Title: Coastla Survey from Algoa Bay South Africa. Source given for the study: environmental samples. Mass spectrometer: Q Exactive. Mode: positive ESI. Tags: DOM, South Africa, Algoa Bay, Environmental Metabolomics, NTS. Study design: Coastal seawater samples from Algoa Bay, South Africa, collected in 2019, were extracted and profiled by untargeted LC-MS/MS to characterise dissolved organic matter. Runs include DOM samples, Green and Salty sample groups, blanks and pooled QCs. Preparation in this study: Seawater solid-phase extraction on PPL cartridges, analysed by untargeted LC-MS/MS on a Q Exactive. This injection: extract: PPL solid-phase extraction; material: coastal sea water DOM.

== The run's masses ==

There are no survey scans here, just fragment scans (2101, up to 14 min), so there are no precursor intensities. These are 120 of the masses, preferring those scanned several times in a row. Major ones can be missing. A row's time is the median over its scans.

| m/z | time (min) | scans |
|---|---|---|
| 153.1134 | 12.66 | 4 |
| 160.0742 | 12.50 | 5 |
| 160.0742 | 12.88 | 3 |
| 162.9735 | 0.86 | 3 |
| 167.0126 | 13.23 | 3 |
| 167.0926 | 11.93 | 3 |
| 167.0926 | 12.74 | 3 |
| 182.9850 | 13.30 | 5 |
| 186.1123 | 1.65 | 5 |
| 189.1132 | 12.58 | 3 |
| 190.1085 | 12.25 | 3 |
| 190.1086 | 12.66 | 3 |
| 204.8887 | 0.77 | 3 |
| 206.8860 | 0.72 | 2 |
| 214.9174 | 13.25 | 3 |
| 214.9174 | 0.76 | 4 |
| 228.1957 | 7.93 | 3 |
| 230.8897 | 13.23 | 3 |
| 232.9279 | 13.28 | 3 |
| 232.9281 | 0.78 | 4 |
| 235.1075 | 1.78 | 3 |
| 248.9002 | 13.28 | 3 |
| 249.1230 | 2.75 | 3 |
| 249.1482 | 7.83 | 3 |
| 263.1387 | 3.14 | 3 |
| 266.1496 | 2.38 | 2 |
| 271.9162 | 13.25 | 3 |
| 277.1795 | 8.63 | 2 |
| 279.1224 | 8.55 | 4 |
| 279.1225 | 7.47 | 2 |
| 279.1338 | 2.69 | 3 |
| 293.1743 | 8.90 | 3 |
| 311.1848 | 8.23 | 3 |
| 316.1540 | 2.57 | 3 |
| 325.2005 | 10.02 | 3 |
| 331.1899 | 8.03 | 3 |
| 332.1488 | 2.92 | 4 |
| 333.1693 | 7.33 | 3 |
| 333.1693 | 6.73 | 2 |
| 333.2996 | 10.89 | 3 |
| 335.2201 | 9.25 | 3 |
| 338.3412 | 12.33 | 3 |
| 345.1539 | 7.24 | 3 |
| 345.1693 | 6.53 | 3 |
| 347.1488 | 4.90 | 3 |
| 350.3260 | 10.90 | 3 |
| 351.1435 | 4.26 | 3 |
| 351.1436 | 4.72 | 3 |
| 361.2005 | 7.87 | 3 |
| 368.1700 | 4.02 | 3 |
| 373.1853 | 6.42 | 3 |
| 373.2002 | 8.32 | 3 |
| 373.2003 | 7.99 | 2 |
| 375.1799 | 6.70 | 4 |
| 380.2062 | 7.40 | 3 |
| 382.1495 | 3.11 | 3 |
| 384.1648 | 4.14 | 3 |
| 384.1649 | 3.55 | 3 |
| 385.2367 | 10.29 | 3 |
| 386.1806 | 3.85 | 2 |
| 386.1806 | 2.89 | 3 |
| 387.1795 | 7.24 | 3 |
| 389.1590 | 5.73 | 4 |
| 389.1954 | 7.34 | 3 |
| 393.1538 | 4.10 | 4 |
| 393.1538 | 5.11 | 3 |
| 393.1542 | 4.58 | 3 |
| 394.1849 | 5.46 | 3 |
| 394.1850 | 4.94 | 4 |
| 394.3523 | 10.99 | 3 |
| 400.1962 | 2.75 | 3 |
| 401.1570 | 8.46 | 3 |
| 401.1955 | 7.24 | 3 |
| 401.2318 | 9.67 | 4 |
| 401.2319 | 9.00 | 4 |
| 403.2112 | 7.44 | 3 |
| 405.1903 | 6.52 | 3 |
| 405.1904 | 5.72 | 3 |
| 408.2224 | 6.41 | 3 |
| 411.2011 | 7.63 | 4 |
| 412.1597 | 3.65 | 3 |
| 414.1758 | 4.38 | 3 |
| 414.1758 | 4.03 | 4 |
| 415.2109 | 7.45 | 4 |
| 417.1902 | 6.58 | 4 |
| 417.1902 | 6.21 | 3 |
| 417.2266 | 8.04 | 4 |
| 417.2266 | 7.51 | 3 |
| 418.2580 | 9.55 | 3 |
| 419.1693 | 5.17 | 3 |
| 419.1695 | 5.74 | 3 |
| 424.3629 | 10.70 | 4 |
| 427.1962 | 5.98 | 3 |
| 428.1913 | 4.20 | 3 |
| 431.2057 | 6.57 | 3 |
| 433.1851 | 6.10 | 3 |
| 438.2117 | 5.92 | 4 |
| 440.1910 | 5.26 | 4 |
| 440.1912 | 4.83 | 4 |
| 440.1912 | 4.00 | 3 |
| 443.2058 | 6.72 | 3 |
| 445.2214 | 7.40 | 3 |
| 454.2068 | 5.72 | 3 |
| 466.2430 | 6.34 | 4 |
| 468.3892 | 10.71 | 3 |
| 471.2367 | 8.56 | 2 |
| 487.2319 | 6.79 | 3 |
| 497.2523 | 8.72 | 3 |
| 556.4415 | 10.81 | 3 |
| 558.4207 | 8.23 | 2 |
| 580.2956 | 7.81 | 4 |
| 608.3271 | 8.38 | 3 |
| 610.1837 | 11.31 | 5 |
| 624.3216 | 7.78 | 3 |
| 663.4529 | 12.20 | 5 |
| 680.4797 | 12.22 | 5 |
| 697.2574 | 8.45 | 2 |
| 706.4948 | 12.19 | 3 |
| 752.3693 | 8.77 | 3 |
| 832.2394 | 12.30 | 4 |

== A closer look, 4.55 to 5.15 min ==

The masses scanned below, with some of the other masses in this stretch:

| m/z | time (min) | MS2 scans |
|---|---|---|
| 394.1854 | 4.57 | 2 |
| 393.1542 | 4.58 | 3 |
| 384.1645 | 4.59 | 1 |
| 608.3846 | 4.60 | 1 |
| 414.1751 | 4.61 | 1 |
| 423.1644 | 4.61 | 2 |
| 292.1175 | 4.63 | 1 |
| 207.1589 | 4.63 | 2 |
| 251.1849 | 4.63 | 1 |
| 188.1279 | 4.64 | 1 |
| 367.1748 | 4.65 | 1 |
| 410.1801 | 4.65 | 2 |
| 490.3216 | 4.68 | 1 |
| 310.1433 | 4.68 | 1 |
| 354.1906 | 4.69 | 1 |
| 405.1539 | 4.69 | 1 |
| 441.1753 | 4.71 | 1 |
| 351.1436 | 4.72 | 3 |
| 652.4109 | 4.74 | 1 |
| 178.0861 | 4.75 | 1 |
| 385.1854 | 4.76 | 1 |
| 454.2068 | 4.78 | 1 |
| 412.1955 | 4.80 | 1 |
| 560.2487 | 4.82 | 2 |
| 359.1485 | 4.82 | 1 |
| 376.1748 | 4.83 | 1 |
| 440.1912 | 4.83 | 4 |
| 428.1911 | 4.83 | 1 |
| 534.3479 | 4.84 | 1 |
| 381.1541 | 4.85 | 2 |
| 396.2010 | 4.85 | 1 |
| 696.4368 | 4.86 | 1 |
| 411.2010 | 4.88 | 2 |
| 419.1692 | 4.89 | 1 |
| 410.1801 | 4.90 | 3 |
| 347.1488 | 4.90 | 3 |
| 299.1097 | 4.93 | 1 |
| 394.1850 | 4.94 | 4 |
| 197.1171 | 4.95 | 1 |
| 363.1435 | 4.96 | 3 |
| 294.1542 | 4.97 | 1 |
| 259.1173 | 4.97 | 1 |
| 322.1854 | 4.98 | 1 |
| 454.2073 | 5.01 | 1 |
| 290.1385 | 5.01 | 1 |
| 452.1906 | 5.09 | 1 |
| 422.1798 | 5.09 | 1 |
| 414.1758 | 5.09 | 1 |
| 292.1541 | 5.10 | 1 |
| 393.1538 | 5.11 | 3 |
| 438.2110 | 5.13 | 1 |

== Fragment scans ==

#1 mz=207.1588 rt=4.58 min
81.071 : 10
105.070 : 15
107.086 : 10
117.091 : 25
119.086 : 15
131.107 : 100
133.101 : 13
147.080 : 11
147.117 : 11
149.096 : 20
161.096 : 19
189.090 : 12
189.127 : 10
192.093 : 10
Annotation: Likely formula C10H22O4 ([M+H]+, ion C10H23O4+). Estimated probability 0.97. Likely class: Organooxygen compounds.

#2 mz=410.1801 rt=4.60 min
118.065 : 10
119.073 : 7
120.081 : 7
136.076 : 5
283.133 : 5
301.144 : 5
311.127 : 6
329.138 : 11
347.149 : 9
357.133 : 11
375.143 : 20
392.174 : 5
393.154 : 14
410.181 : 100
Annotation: Losses from the precursor: NH3 to 393.154, H2O + NH3 to 375.143. Fragment formulas: 357.133 C20H21O6+, 347.149 C19H23O6+, 329.138 C19H21O5+. The ion is C20H28NO8+. Estimated probability 1.00.

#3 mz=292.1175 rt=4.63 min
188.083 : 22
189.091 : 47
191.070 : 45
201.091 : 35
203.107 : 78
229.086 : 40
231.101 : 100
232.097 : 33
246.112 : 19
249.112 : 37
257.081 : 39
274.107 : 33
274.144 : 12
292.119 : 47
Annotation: Fragments: 231.101 C14H15O3+, 203.107 C13H15O2+, 189.091 C12H13O2+. The ion is C15H18NO5+. Estimated probability 1.00.

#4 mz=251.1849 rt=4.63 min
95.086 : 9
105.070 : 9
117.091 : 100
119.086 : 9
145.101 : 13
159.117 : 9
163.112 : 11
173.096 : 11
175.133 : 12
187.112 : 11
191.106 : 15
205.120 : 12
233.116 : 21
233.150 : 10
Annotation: Formula candidates: C12H27O5+ 0.58. If right, neutral C12H26O5, [M+H]+. Under C12H27O5+: fragment formulas: 175.133 C9H19O3+, 117.091 C6H13O2+. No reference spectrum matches.

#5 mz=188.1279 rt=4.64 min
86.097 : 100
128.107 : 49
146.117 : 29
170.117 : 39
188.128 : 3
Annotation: Assigned product ions: 128.107 C7H14NO+, 86.097 C5H12N+. Likely formula C9H17NO3 ([M+H]+, ion C9H18NO3+). Estimated probability 0.98. Likely class: Carboxylic acids and derivatives.

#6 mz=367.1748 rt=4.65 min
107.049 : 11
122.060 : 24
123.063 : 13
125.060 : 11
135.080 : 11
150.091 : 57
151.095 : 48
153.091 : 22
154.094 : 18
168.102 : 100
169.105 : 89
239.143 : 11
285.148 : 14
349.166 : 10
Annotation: Best ion formula, uncertain: C19H27O7+. This ion alone may not settle the call.

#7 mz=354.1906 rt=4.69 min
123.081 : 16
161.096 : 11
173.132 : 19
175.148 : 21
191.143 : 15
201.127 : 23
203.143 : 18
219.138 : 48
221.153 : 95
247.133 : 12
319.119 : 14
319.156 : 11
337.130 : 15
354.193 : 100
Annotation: Assigned ions: 221.153 C14H21O2+, 219.138 C14H19O2+, 201.127 C14H17O+, 175.148 C13H19+. The ion is C18H28NO6+. Estimated probability 0.99.

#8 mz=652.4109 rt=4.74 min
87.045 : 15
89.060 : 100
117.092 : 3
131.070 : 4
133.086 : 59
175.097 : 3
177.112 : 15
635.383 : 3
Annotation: Fragments: 133.086 C6H13O3+, 89.060 C4H9O2+. Formula C28H58O15, ion [M+NH4]+. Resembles HO-PEG14-OH (OCCOCCOCCOCCOCCOCCOCCOCCOCCOCCOCCOCCOCCOCCO) but not peak for peak; possibly an isomer.

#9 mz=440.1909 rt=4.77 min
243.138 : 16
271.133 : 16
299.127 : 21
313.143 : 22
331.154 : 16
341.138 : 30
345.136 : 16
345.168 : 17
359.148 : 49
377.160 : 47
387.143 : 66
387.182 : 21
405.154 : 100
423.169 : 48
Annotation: Losses from the precursor: H2O + NH3 to 405.154. Assigned ions: 387.143 C21H23O7+, 377.160 C20H25O7+, 359.148 C20H23O6+. Likely formula C21H26O9 ([M+NH4]+, ion C21H30NO9+). Estimated probability 0.96.

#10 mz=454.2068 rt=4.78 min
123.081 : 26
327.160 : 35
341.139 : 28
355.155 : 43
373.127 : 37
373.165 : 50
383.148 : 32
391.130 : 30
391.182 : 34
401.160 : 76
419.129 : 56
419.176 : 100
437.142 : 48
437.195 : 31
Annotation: Assigned ions: 401.160 C22H25O7+, 373.165 C21H25O6+. Likely formula C22H28O9 ([M+NH4]+, ion C22H32NO9+). Estimated probability 0.91.

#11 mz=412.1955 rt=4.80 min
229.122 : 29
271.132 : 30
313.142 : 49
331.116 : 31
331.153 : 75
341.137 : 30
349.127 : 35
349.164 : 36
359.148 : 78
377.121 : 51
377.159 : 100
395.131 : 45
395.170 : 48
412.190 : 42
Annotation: Losses from the precursor: NH3 to 395.170, H2O + NH3 to 377.159. Fragments: 395.170 C20H27O8+, 229.122 C15H17O2+. Likely formula C20H26O8 ([M+NH4]+, ion C20H30NO8+).

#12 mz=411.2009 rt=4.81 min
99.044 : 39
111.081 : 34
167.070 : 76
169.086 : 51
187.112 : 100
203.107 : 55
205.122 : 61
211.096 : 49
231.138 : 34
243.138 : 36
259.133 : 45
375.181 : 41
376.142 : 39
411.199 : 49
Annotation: Losses from the precursor: 2 H2O to 375.181, C6H12O6 to 231.138. Fragments: 259.133 C16H19O3+, 205.122 C13H17O2+, 203.107 C13H15O2+, 187.112 C13H15O+, 169.086 C9H13O3+, 167.070 C9H11O3+. Best ion formula, uncertain: C21H31O8+. Estimated probability 0.80.

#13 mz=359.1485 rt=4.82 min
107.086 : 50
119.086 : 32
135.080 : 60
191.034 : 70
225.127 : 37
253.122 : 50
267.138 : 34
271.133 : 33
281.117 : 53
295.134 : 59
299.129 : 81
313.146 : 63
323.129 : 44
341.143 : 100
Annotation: Losses from the precursor: 2 H2O to 323.129, C2H4O2 to 299.129, CH2O2 + H2O to 295.134. Small ions: 135.080 C9H11O+, 119.086 C9H11+, 107.086 C8H11+. No confident formula. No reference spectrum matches.

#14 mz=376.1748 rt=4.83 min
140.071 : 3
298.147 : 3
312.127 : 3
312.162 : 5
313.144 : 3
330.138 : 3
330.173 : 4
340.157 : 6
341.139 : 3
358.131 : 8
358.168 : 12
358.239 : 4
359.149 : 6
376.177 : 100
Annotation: Losses from the precursor: NH3 to 359.149, H2O + NH3 to 341.139. Best ion formula, uncertain: C20H26NO6+. This ion alone may not settle the call.

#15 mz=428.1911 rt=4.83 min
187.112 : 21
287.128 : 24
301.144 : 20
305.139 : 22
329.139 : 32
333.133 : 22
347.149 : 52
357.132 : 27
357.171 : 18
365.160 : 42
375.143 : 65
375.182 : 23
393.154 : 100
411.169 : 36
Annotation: Likely formula C20H26O9 ([M+NH4]+, ion C20H30NO9+). Estimated probability 0.93.

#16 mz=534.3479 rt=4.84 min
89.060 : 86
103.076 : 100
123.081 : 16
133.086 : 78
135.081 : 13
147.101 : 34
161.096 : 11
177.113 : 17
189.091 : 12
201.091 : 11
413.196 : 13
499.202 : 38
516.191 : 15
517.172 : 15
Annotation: Assigned ions: 103.076 C5H11O2+, 89.060 C4H9O2+. Likely formula C23H48O12 ([M+NH4]+, ion C23H52NO12+). Estimated probability 0.75. Likely class: Organooxygen compounds.
Ranked candidates for C23H48O12 [M+NH4]+:
COCCOCCOCCOCCOCCOCCOCCOCCOCCOCCOCCO: 0.38
OCCOCCCOCCOCCOCCOCCOCCOCCOCCOCCOCCO (in silico): 0.04
something else: 0.58

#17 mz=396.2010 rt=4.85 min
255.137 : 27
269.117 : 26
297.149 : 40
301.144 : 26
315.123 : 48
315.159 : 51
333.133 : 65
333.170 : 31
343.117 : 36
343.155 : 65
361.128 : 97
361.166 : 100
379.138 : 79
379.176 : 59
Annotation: Fragment formulas: 361.166 C20H25O6+, 343.155 C20H23O5+. Likely formula C20H26O7 ([M+NH4]+, ion C20H30NO7+). Estimated probability 0.97.

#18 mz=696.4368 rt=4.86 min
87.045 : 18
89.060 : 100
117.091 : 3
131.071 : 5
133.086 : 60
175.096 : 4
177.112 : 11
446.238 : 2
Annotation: Fragment formulas: 177.112 C8H17O4+, 133.086 C6H13O3+, 131.071 C6H11O3+, 89.060 C4H9O2+, 87.045 C4H7O2+. Likely HO-PEG15-OH, OCCOCCOCCOCCOCCOCCOCCOCCOCCOCCOCCOCCOCCOCCOCCO (C30H62O16, [M+NH4]+). Estimated probability 0.89.
Ranked candidates for C30H62O16 [M+NH4]+:
HO-PEG15-OH, OCCOCCOCCOCCOCCOCCOCCOCCOCCOCCOCCOCCOCCOCCOCCO: 0.89
something else: 0.11

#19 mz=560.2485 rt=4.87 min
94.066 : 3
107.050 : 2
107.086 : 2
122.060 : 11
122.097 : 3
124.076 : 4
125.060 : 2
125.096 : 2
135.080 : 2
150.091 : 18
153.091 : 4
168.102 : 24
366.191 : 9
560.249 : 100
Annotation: Formula candidates: C29H38NO10+ 0.88. Under C29H38NO10+: assigned ions: 366.191 C19H28NO6+, 168.102 C9H14NO2+, 150.091 C9H12NO+, 122.060 C7H8NO+. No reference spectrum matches.

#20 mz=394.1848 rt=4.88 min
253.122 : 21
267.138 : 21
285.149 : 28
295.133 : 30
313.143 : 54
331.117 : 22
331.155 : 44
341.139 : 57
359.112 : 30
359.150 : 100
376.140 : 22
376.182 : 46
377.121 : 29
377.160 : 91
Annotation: Losses from the precursor: NH3 to 377.160, H2O + NH3 to 359.150. Formula candidates: C20H28NO7+ 0.56. If right, neutral C20H24O7, [M+NH4]+. Under C20H28NO7+: peaks explained: 377.160 C20H25O7+, 359.150 C20H23O6+. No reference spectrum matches.

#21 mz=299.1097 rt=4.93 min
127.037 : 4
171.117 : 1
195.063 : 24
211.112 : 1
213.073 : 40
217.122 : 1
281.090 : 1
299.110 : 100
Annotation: Assigned ions: 213.073 C8H14NaO5+, 195.063 C8H12NaO4+. [M+Na]+ of C12H20O7; best candidate, uncertain: 3R-[3R-(3R-Hydroxybutyryloxy)-butyryloxy)buteric acid, CC(O)CC(=O)OC(C)CC(=O)OC(C)CC(=O)O. Estimated probability 0.70.
Ranked candidates for C12H20O7 [M+Na]+:
3R-[3R-(3R-Hydroxybutyryloxy)-butyryloxy)buteric acid, CC(O)CC(=O)OC(C)CC(=O)OC(C)CC(=O)O: 0.70
something else: 0.30

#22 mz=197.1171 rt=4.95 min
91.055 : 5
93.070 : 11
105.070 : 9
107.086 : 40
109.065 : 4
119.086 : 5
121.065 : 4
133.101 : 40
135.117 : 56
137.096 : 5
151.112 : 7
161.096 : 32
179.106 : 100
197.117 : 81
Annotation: The precursor loses H2O (water) to 179.106, H4O2 (two waters) to 161.096. Level 2: Loliolide | C11H16O3 | [M+H]+ | C1(=O)C=C2C(C)(C)CC(O)CC2(C)O1 Stereochemistry is not determined.

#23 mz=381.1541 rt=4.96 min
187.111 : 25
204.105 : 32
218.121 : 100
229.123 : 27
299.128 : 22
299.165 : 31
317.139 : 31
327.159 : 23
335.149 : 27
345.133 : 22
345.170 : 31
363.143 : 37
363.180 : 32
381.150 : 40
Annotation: Losses from the precursor: 2 H2O to 345.133, CH2O2 to 335.149, CH2O2 + H2O to 317.139. Assigned product ions: 335.149 C18H23O6+, 317.139 C18H21O5+, 229.123 C15H17O2+, 187.111 C13H15O+. Best ion formula, uncertain: C19H25O8+. Estimated probability 0.83.

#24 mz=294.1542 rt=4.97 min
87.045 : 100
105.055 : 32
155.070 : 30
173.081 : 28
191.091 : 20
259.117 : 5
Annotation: Comes out with scan 21, and together they fit one molecule, C12H20O7, as [M+Na]+ there and [M+NH4]+ here. Assigned ions: 173.081 C8H13O4+, 155.070 C8H11O3+, 105.055 C4H9O3+, 87.045 C4H7O2+. [M+NH4]+ of C12H20O7; best candidate, uncertain: 3R-[3R-(3R-Hydroxybutyryloxy)-butyryloxy)buteric acid, CC(O)CC(=O)OC(C)CC(=O)OC(C)CC(=O)O. Estimated probability 0.70.
Ranked candidates for C12H20O7 [M+NH4]+:
3R-[3R-(3R-Hydroxybutyryloxy)-butyryloxy)buteric acid, CC(O)CC(=O)OC(C)CC(=O)OC(C)CC(=O)O: 0.70
something else: 0.30

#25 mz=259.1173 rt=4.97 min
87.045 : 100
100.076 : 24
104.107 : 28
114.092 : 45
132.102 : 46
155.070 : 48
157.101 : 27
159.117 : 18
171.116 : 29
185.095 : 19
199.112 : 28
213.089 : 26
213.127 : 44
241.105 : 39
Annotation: Assigned product ions: 155.070 C8H11O3+, 87.045 C4H7O2+. Likely formula C12H18O6 ([M+H]+, ion C12H19O6+).

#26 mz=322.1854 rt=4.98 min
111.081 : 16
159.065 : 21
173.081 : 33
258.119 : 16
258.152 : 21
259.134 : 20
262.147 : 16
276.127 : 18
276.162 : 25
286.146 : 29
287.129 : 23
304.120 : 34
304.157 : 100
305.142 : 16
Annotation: Small ions: 173.081 C8H13O4+, 159.065 C7H11O4+, 111.081 C7H11O+. No confident formula. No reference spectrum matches.

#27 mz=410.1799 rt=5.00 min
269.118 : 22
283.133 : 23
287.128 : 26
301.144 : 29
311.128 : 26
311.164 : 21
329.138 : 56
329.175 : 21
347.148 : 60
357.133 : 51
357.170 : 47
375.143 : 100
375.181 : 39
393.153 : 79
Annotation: Assigned ions: 375.143 C20H23O7+, 329.138 C19H21O5+. Likely formula C20H24O8 ([M+NH4]+, ion C20H28NO8+). Estimated probability 0.95.

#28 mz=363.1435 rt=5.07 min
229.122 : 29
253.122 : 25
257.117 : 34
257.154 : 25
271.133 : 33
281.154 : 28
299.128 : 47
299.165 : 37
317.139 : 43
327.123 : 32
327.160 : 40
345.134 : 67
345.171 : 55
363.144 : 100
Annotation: Losses from the precursor: H2O to 345.134, 2 H2O to 327.123, CH2O2 to 317.139, CH2O2 + H2O to 299.128. Fragments: 345.134 C19H21O6+, 317.139 C18H21O5+, 299.128 C18H19O4+, 257.117 C16H17O3+. Likely formula C19H22O7 ([M+H]+, ion C19H23O7+). Estimated probability 0.87.

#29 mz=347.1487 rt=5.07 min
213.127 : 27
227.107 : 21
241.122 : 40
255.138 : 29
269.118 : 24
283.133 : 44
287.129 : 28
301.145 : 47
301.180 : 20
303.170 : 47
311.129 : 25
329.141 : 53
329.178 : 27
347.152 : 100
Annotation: Losses from the precursor: 2 H2O to 311.129, CH2O2 to 301.145, C2H4O2 to 287.129, CH2O2 + H2O to 283.133. Fragments: 301.145 C18H21O4+, 283.133 C18H19O3+, 241.122 C16H17O2+. Likely formula C19H22O6 ([M+H]+, ion C19H23O6+). Estimated probability 0.84.

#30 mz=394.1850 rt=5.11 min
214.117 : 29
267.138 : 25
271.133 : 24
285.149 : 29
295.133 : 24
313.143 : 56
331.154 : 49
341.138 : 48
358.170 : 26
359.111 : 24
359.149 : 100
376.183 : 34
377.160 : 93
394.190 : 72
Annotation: Losses from the precursor: NH3 to 377.160, H2O + NH3 to 359.149. Formula candidates: C20H28NO7+ 0.57. If right, neutral C20H24O7, [M+NH4]+. Under C20H28NO7+: assigned ions: 377.160 C20H25O7+, 359.149 C20H23O6+. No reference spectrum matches.

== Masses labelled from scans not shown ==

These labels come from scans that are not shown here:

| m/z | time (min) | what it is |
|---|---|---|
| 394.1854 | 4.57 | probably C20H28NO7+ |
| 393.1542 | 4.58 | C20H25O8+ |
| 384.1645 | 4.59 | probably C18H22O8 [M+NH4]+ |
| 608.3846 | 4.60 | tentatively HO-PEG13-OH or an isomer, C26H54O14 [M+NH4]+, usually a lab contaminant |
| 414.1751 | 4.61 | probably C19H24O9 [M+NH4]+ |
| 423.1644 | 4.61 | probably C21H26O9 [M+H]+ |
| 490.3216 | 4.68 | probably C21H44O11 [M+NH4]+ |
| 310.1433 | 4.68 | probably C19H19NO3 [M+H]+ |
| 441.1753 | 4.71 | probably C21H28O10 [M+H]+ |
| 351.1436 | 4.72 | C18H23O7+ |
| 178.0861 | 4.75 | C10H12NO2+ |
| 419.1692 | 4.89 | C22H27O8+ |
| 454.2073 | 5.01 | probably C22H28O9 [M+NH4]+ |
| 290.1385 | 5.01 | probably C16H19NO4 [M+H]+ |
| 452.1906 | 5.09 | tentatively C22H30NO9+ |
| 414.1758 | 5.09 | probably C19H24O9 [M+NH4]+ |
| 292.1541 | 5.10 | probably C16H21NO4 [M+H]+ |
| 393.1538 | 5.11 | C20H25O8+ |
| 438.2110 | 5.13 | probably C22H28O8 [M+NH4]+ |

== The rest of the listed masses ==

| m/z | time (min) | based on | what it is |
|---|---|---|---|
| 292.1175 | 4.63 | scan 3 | C15H18NO5+ |
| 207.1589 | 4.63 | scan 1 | probably C10H22O4 [M+H]+ |
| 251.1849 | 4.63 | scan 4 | unlabelled |
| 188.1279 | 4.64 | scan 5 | probably C9H17NO3 [M+H]+ |
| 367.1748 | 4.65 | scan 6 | tentatively C19H27O7+ |
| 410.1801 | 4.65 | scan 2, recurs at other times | C20H28NO8+ (perhaps background, or a peak's tail) |
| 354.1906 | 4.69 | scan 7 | C18H28NO6+ |
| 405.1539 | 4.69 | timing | probably [M+H-H2O]+ of the molecule that gives 423.1644 (C21H26O9) |
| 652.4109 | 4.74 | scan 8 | tentatively HO-PEG14-OH or an isomer, C28H58O15 [M+NH4]+, usually a lab contaminant |
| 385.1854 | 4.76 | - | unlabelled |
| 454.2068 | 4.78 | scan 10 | probably C22H28O9 [M+NH4]+ |
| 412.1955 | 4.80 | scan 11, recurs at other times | probably C20H26O8 [M+NH4]+ (perhaps background, or a peak's tail) |
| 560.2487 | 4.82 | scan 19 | unlabelled |
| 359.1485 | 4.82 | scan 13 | unlabelled |
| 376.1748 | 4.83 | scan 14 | tentatively C20H26NO6+ |
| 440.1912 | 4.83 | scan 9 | probably C21H26O9 [M+NH4]+ |
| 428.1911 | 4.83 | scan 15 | probably C20H26O9 [M+NH4]+ |
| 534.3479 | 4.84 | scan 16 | probably C23H48O12 [M+NH4]+ |
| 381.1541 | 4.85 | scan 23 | tentatively C19H25O8+ |
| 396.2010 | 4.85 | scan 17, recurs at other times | probably C20H26O7 [M+NH4]+ (perhaps background, or a peak's tail) |
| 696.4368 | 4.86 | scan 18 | likely HO-PEG15-OH, C30H62O16 [M+NH4]+, usually a lab contaminant |
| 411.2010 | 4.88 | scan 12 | tentatively C21H31O8+ |
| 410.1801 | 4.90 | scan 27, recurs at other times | probably C20H24O8 [M+NH4]+ (perhaps background, or a peak's tail) |
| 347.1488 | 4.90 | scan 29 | probably C19H22O6 [M+H]+ |
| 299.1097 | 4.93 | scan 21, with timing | probably [M+Na]+ of the molecule that gives 294.1542 (C12H20O7) |
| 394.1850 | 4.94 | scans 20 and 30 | unlabelled |
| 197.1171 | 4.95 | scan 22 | putatively Loliolide, C11H16O3 [M+H]+ |
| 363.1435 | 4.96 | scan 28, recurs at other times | probably C19H22O7 [M+H]+ (perhaps background, or a peak's tail) |
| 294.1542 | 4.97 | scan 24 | tentatively 3R-[3R-(3R-Hydroxybutyryloxy)-butyryloxy)buteric acid, C12H20O7 [M+NH4]+ |
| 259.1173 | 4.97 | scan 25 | probably C12H18O6 [M+H]+ |
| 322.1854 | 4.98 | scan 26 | unlabelled |
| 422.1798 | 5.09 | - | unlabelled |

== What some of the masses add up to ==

- At 4.61 min, 2 masses probably come from one molecule, C21H26O9: 423.1644 [M+H]+ and 405.1539 [M+H-H2O]+.
- At 4.97 min, 2 masses probably come from one molecule, tentatively 3R-[3R-(3R-Hydroxybutyryloxy)-butyryloxy)buteric acid (C12H20O7): 294.1542 [M+NH4]+ and 299.1097 [M+Na]+.